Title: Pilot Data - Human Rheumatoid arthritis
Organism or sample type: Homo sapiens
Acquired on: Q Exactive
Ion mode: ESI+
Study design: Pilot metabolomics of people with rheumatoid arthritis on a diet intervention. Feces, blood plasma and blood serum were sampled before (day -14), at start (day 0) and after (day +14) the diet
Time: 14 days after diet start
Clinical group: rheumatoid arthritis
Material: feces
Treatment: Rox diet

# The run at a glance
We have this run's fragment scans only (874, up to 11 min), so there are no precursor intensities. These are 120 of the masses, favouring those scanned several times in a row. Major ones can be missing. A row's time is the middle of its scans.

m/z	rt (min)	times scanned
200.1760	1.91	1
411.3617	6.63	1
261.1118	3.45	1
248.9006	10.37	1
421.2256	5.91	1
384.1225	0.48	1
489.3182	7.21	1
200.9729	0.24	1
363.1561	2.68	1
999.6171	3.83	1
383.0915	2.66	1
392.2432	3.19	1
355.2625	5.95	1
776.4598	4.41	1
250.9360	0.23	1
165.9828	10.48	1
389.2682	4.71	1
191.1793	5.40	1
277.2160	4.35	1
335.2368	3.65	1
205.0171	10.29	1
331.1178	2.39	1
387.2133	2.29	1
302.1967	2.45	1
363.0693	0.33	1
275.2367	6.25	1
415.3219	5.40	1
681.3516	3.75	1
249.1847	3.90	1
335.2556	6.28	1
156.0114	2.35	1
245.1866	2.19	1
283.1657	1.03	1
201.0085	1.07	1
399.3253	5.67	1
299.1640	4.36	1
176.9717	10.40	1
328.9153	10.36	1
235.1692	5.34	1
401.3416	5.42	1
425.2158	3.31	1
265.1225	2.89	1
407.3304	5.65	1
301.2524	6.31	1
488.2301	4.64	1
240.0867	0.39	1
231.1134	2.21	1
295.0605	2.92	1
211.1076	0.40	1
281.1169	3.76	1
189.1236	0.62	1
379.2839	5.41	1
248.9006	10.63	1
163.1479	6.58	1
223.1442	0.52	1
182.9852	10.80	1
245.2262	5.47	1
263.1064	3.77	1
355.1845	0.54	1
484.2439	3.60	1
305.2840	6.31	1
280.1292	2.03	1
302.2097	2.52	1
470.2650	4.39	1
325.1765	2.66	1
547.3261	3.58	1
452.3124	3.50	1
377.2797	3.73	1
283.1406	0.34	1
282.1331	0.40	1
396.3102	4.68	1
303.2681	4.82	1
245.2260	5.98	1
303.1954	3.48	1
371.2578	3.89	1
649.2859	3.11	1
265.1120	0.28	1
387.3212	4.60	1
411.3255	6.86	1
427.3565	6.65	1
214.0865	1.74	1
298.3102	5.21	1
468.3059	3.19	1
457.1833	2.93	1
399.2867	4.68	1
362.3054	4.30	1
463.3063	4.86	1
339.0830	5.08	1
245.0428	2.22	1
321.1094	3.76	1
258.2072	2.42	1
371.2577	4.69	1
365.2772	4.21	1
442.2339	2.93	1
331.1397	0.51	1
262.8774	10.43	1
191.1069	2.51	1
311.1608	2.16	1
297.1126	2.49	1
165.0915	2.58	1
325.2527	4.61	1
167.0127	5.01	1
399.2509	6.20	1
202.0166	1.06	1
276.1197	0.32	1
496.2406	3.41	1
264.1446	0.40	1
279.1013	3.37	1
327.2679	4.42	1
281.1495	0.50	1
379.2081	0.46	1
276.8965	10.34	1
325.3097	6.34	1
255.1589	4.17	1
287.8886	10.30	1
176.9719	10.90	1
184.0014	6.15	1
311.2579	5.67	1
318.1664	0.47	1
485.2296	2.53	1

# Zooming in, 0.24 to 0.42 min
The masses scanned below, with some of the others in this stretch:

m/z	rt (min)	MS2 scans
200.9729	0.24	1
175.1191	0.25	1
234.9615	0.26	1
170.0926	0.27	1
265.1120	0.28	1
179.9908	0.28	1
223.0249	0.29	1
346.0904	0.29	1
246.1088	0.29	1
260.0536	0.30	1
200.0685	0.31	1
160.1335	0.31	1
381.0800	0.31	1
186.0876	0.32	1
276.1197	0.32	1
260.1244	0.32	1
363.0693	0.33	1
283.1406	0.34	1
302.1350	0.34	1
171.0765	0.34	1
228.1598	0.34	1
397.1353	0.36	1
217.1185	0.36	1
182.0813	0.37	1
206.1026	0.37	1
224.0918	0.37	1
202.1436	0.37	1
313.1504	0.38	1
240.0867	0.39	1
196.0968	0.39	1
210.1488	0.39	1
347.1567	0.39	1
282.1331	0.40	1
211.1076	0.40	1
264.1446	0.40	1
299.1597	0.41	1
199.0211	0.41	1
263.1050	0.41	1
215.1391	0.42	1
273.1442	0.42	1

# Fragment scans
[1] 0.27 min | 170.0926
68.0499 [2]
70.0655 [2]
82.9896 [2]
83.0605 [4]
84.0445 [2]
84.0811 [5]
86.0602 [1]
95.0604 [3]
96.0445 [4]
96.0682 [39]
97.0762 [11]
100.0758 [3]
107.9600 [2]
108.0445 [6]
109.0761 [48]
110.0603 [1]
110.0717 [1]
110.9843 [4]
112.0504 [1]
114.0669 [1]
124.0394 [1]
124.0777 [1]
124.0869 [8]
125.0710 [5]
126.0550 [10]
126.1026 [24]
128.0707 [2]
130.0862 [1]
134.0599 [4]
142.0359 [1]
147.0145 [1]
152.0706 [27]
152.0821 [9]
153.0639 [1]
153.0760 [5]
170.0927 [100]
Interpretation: Likely 3-methylhistidine, Cn1cncc1CC(N)C(=O)O (C7H11N3O2, [M+H]+).
Chance of each structure for C7H11N3O2 [M+H]+: 3-methylhistidine, Cn1cncc1CC(N)C(=O)O 0.78 | something else 0.22
Peak assignments: 68.0499 C4H6N+ | 70.0655 C4H8N+ | 83.0605 C4H7N2+ (piece *c1cncn1C) | 84.0445 C4H6NO+ | 84.0811 C5H10N+ | 95.0604 C5H7N2+ (piece *Cc1cncn1C) | 96.0445 C5H6NO+ | 97.0762 C5H9N2+ (piece *Cc1cncn1C) | 100.0758 C5H10NO+ | 108.0445 C6H6NO+ | 109.0761 C6H9N2+ | 124.0869 C6H10N3+ | 125.0710 C6H9N2O+ | 126.0550 C6H8NO2+ | 126.1026 C6H12N3+ | 128.0707 C6H10NO2+ | 152.0821 C7H10N3O+ | 170.0927 C7H12N3O2+ precursor

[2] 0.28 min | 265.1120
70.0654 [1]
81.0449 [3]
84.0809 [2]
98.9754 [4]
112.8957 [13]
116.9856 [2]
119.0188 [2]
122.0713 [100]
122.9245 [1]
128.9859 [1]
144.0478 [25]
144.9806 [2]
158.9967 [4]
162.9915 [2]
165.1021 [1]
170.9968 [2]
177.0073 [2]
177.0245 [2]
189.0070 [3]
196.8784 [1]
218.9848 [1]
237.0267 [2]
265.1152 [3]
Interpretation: The ion is C12H17N4OS+. Class: Diazines.
Peak assignments: 122.0713 C6H8N3+ | 144.0478 C6H10NOS+

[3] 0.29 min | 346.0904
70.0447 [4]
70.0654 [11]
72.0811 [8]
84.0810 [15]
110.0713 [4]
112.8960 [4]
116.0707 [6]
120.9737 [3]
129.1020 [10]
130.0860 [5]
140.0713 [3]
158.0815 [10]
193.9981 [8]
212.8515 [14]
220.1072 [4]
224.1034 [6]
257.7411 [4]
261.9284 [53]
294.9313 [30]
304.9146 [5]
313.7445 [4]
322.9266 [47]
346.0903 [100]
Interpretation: By mass alone: 158.0815 C7H12NO3+, 140.0713 C7H10NO2+, 116.0707 C5H10NO2+, 110.0713 C5H8N3+, 84.0810 C5H10N+, 72.0811 C4H10N+, 70.0654 C4H8N+. Formula: undetermined. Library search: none.

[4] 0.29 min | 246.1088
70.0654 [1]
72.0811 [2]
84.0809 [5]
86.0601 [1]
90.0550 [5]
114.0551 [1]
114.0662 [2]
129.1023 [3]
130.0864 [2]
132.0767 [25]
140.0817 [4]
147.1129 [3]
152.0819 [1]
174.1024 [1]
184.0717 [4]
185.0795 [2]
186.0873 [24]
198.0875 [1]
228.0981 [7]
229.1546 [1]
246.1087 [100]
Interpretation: The ion is C9H16N3O5+.
Peak assignments: 72.0811 C4H10N+ | 84.0809 C5H10N+ | 90.0550 C3H8NO2+ | 114.0662 C4H8N3O+ | 129.1023 C6H13N2O+ | 130.0864 C6H12NO2+ | 132.0767 C4H10N3O2+ | 140.0817 C6H10N3O+ | 147.1129 C6H15N2O2+ | 152.0819 C7H10N3O+ | 184.0717 C7H10N3O3+ | 186.0873 C7H12N3O3+ | 228.0981 C9H14N3O4+ | 246.1087 C9H16N3O5+ precursor

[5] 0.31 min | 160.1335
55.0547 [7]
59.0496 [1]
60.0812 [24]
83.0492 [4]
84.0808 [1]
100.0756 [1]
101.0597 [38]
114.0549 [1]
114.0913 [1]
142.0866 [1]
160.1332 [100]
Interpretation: The ion is C8H18NO2+.
Peak assignments: 55.0547 C4H7+ | 60.0812 C3H10N+ | 83.0492 C5H7O+ | 101.0597 C5H9O2+ | 160.1332 C8H18NO2+ precursor

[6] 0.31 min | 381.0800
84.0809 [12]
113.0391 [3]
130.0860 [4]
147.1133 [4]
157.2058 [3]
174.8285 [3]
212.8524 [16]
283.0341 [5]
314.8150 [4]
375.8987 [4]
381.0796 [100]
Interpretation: By mass alone: 147.1133 C6H15N2O2+, 130.0860 C6H12NO2+, 113.0391 C9H5+, 84.0809 C5H10N+. Formula: undetermined. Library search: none.

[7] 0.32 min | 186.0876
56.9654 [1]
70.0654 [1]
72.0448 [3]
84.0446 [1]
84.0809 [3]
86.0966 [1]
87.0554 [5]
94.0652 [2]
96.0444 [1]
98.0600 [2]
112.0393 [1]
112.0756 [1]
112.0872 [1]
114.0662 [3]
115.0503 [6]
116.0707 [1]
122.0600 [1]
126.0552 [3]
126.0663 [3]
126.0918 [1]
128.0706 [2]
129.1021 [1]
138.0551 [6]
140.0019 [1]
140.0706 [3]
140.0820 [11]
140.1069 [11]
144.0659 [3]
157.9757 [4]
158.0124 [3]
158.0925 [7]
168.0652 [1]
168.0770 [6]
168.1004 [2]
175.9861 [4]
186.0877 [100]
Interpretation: The ion is C7H12N3O3+.
Peak assignments: 70.0654 C4H8N+ | 72.0448 C3H6NO+ | 84.0446 C4H6NO+ | 84.0809 C5H10N+ | 86.0966 C5H12N+ | 87.0554 C3H7N2O+ | 94.0652 C6H8N+ | 96.0444 C5H6NO+ | 98.0600 C5H8NO+ | 112.0393 C5H6NO2+ | 112.0756 C6H10NO+ | 112.0872 C5H10N3+ | 114.0662 C4H8N3O+ | 115.0503 C4H7N2O2+ | 126.0552 C6H8NO2+ | 126.0663 C5H8N3O+ | 128.0706 C6H10NO2+ | 140.0820 C6H10N3O+ | 144.0659 C6H10NO3+ | 158.0925 C6H12N3O2+ | 168.0770 C7H10N3O2+ | 186.0877 C7H12N3O3+ precursor

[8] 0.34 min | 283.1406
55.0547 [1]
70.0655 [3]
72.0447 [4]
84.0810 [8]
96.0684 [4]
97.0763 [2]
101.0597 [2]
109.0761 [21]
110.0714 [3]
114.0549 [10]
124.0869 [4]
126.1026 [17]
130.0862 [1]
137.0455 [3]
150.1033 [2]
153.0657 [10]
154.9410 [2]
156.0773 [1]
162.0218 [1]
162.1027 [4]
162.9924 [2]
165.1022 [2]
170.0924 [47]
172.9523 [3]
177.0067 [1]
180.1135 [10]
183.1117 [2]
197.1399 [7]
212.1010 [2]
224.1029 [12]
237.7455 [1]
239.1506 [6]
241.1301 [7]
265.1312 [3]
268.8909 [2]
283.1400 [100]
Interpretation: Ion C12H19N4O4+, likely [M+H]+ of C12H18N4O4; structure open.
Chance of each structure for C12H18N4O4 [M+H]+: CC(=O)NCCC(=O)NC(Cc1cncn1C)C(=O)O (in silico) 0.22 | something else 0.78
Peak assignments: 70.0655 C4H8N+ | 72.0447 C3H6NO+ | 84.0810 C5H10N+ | 101.0597 C5H9O2+ | 109.0761 C6H9N2+ | 110.0714 C5H8N3+ | 114.0549 C5H8NO2+ | 124.0869 C6H10N3+ | 126.1026 C6H12N3+ | 137.0455 C5H5N4O+ | 150.1033 C8H12N3+ | 153.0657 C7H9N2O2+ | 162.1027 C9H12N3+ | 170.0924 C7H12N3O2+ | 180.1135 C9H14N3O+ | 197.1399 C9H17N4O+ | 224.1029 C10H14N3O3+ | 239.1506 C11H19N4O2+ | 241.1301 C10H17N4O3+ | 283.1400 C12H19N4O4+ precursor

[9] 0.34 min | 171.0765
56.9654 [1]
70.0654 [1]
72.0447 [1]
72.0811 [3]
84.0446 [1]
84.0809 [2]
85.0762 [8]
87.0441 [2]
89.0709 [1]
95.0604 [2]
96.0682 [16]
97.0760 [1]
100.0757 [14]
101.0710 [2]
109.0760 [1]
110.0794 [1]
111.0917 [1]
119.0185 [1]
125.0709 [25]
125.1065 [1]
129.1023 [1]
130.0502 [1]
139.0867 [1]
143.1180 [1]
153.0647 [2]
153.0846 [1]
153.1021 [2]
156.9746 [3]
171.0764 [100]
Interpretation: The ion is C7H11N2O3+.
Peak assignments: 72.0811 C4H10N+ | 84.0446 C4H6NO+ | 84.0809 C5H10N+ | 85.0762 C4H9N2+ | 87.0441 C4H7O2+ | 95.0604 C5H7N2+ | 97.0760 C5H9N2+ | 100.0757 C5H10NO+ | 101.0710 C4H9N2O+ | 125.0709 C6H9N2O+ | 171.0764 C7H11N2O3+ precursor

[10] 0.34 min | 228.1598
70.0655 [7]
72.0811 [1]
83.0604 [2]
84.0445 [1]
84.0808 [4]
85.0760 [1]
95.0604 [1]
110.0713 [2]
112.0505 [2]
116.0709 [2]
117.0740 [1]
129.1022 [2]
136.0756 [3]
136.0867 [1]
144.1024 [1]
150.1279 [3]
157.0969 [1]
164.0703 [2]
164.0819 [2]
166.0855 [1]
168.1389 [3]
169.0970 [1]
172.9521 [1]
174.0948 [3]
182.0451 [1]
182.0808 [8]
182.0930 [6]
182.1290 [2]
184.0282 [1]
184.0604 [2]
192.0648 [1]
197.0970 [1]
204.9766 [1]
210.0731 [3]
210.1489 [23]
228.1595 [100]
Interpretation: Ion formula probably C12H22NO3+.
Peak assignments: 70.0655 C4H8N+ | 84.0445 C4H6NO+ | 84.0808 C5H10N+ | 116.0709 C5H10NO2+ | 144.1024 C7H14NO2+ | 150.1279 C10H16N+ | 168.1389 C10H18NO+ | 182.0930 C10H14O3+• | 210.1489 C12H20NO2+ | 228.1595 C12H22NO3+ precursor

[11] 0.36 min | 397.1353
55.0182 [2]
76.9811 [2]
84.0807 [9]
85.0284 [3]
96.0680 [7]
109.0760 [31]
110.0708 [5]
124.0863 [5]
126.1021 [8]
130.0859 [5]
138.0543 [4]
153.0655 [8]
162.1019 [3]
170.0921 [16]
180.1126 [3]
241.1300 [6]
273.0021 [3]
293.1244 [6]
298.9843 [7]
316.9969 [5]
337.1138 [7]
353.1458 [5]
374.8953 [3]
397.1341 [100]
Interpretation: Mass differences fit CO2 to 353.1458, C2H4O2 to 337.1138. By mass alone: 170.0921 C7H12N3O2+, 126.1021 C6H12N3+, 124.0863 C6H10N3+, 110.0708 C5H8N3+, 109.0760 C6H9N2+, 85.0284 C4H5O2+, 84.0807 C5H10N+, 55.0182 C3H3O+. Tentative formulas, best first: C16H21N4O8+, score 0.43. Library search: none.

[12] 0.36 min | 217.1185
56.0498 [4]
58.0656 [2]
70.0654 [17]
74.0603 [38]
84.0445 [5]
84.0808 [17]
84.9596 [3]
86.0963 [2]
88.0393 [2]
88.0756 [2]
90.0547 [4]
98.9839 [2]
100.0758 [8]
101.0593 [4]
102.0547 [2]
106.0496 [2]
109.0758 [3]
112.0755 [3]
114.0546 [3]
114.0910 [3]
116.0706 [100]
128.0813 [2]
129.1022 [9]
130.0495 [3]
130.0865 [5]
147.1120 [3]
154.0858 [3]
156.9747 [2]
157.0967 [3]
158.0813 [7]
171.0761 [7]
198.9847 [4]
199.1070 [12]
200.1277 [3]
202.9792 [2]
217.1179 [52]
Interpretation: Formula C9H16N2O4, ion [M+H]+. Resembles H-thr-pro-oh (CC(O)C(N)C(=O)N1CCCC1C(=O)O) but not peak for peak; possibly an isomer. (Organic acids and derivatives > Carboxylic acids and derivatives).
Peak assignments: 56.0498 C3H6N+ | 58.0656 C3H8N+ | 70.0654 C4H8N+ | 74.0603 C3H8NO+ | 84.0445 C4H6NO+ | 84.0808 C5H10N+ | 86.0963 C5H12N+ | 90.0547 C3H8NO2+ | 100.0758 C5H10NO+ | 102.0547 C4H8NO2+ | 114.0546 C5H8NO2+ | 114.0910 C6H12NO+ | 116.0706 C5H10NO2+ | 129.1022 C6H13N2O+ | 130.0495 C5H8NO3+ | 130.0865 C6H12NO2+ | 147.1120 C6H15N2O2+ | 154.0858 C8H12NO2+ | 157.0967 C7H13N2O2+ | 158.0813 C7H12NO3+ | 199.1070 C9H15N2O3+ | 217.1179 C9H17N2O4+ precursor

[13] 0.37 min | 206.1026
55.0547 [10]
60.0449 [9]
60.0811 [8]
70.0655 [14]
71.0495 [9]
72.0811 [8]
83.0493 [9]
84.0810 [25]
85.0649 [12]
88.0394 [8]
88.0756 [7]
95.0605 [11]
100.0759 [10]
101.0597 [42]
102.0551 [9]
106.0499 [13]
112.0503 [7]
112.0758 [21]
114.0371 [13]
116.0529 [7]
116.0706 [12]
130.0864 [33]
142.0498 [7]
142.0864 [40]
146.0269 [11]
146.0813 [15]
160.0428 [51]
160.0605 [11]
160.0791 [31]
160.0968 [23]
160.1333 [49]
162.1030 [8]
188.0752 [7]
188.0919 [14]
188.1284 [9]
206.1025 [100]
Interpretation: Ion formula probably C8H16NO5+.
Peak assignments: 55.0547 C4H7+ | 60.0449 C2H6NO+ | 60.0811 C3H10N+ | 70.0655 C4H8N+ | 71.0495 C4H7O+ | 72.0811 C4H10N+ | 83.0493 C5H7O+ | 84.0810 C5H10N+ | 85.0649 C5H9O+ | 88.0394 C3H6NO2+ | 88.0756 C4H10NO+ | 100.0759 C5H10NO+ | 101.0597 C5H9O2+ | 102.0551 C4H8NO2+ | 106.0499 C3H8NO3+ | 112.0758 C6H10NO+ | 116.0706 C5H10NO2+ | 130.0864 C6H12NO2+ | 142.0498 C6H8NO3+ | 142.0864 C7H12NO2+ | 146.0813 C6H12NO3+ | 160.0605 C6H10NO4+ | 160.0968 C7H14NO3+ | 188.0919 C8H14NO4+ | 206.1025 C8H16NO5+ precursor

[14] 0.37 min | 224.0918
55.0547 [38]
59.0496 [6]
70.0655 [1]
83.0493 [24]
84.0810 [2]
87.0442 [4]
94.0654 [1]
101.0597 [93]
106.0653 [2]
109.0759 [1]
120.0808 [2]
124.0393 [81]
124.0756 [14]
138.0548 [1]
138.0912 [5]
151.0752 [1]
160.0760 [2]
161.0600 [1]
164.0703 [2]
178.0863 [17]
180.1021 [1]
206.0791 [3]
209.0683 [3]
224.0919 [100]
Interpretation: The ion is C11H14NO4+.
Peak assignments: 55.0547 C4H7+ | 59.0496 C3H7O+ | 83.0493 C5H7O+ | 101.0597 C5H9O2+ | 124.0393 C6H6NO2+ | 124.0756 C7H10NO+ | 138.0912 C8H12NO+ | 178.0863 C10H12NO2+ | 224.0919 C11H14NO4+ precursor

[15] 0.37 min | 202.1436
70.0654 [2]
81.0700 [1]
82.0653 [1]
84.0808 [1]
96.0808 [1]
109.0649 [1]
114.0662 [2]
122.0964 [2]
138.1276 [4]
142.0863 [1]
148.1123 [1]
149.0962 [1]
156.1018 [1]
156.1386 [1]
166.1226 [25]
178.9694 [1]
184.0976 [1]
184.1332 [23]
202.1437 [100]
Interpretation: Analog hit: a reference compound | CC(O)CNCCCCCC(=O)O | [M+H]+ | delta +12.0000 | +C. Ion C10H20NO3+, neutral C10H19NO3.
Peak assignments: 70.0654 C4H8N+ | 81.0700 C6H9+ | 84.0808 C5H10N+ | 96.0808 C6H10N+ | 109.0649 C7H9O+ | 138.1276 C9H16N+ | 148.1123 C10H14N+ | 156.1386 C9H18NO+ | 166.1226 C10H16NO+ | 184.1332 C10H18NO2+ | 202.1437 C10H20NO3+ precursor

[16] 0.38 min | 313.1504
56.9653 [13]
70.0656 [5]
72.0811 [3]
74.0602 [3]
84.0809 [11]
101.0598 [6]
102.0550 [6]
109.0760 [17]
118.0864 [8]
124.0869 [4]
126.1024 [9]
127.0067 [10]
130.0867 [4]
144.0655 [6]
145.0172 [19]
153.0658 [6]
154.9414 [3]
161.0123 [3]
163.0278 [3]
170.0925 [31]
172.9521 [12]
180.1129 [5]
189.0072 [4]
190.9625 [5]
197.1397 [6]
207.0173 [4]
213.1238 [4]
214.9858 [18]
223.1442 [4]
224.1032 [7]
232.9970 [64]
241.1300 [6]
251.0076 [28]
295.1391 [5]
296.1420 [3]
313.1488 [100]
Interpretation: By mass alone: 170.0925 C7H12N3O2+, 153.0658 C7H9N2O2+, 144.0655 C6H10NO3+, 130.0867 C6H12NO2+, 126.1024 C6H12N3+, 124.0869 C6H10N3+, 118.0864 C5H12NO2+, 109.0760 C6H9N2+, 102.0550 C4H8NO2+, 101.0598 C5H9O2+, 84.0809 C5H10N+, 70.0656 C4H8N+. Formula: undetermined. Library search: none.

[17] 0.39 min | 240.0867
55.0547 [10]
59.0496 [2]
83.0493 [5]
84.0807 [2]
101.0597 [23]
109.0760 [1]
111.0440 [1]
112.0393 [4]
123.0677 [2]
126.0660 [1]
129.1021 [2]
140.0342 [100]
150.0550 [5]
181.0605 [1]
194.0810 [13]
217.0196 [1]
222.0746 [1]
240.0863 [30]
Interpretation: Ion C11H14NO5+, likely [M+H]+ of C11H13NO5; structure open.
Peak assignments: 55.0547 C4H7+ | 83.0493 C5H7O+ | 101.0597 C5H9O2+ | 140.0342 C6H6NO3+ | 150.0550 C8H8NO2+ | 194.0810 C10H12NO3+ | 240.0863 C11H14NO5+ precursor

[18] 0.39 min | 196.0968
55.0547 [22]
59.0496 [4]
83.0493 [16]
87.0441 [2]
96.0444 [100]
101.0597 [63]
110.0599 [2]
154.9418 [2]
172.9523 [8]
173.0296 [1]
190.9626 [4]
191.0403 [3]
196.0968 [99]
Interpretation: The ion is C10H14NO3+.
Chance of each structure for C10H13NO3 [M+H]+: 5-(4-oxo-1-pyridinyl)pentanoic acid, O=C(O)CCCCn1ccc(=O)cc1 0.14 | O=C([O-])CCCC[n+]1cccc(O)c1 (in silico) 0.03 | something else 0.83
Peak assignments: 55.0547 C4H7+ | 83.0493 C5H7O+ | 96.0444 C5H6NO+ | 101.0597 C5H9O2+ | 196.0968 C10H14NO3+ precursor

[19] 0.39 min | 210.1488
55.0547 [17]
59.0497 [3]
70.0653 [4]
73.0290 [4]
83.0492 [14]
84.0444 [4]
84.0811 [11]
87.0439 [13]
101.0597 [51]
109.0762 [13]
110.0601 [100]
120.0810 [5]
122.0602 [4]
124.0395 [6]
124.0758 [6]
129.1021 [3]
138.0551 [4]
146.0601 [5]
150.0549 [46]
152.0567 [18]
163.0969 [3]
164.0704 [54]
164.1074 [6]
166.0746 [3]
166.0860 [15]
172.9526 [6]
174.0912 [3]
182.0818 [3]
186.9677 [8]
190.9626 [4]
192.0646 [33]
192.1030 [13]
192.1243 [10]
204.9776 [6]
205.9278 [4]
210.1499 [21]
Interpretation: Ion formula probably C12H20NO2+.
Peak assignments: 55.0547 C4H7+ | 83.0492 C5H7O+ | 84.0811 C5H10N+ | 87.0439 C4H7O2+ | 101.0597 C5H9O2+ | 110.0601 C6H8NO+ | 120.0810 C8H10N+ | 122.0602 C7H8NO+ | 124.0395 C6H6NO2+ | 124.0758 C7H10NO+ | 138.0551 C7H8NO2+ | 164.1074 C10H14NO+ | 166.0860 C9H12NO2+ | 210.1499 C12H20NO2+ precursor

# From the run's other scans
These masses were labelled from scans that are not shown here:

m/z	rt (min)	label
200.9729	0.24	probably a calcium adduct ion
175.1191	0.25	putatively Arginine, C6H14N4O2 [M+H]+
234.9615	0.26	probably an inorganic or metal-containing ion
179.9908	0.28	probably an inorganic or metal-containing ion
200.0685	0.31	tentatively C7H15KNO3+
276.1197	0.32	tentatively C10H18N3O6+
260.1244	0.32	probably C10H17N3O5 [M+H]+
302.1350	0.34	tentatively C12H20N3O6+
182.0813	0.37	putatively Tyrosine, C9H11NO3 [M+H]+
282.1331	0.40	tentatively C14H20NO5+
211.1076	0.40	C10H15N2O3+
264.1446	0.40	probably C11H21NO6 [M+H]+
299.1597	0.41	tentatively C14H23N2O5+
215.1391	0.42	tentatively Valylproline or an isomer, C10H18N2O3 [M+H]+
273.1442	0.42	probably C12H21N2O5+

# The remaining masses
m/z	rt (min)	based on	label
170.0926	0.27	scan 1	likely 3-methylhistidine, C7H11N3O2 [M+H]+
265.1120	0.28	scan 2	C12H17N4OS+
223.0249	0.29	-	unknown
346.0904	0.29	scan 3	unknown
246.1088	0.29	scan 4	C9H16N3O5+
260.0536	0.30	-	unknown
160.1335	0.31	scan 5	C8H18NO2+
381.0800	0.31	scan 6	unknown
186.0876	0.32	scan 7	C7H12N3O3+
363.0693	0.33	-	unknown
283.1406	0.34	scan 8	probably C12H18N4O4 [M+H]+
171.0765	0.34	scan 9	C7H11N2O3+
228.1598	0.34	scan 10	tentatively C12H22NO3+
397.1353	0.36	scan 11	unknown
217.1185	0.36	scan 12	tentatively H-thr-pro-oh or an isomer, C9H16N2O4 [M+H]+
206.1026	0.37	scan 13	tentatively C8H16NO5+
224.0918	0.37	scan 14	C11H14NO4+
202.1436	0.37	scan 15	probably C10H19NO3 [M+H]+
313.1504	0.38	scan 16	unknown
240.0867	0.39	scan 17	probably C11H13NO5 [M+H]+
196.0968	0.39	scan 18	C10H14NO3+
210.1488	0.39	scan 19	tentatively C12H20NO2+
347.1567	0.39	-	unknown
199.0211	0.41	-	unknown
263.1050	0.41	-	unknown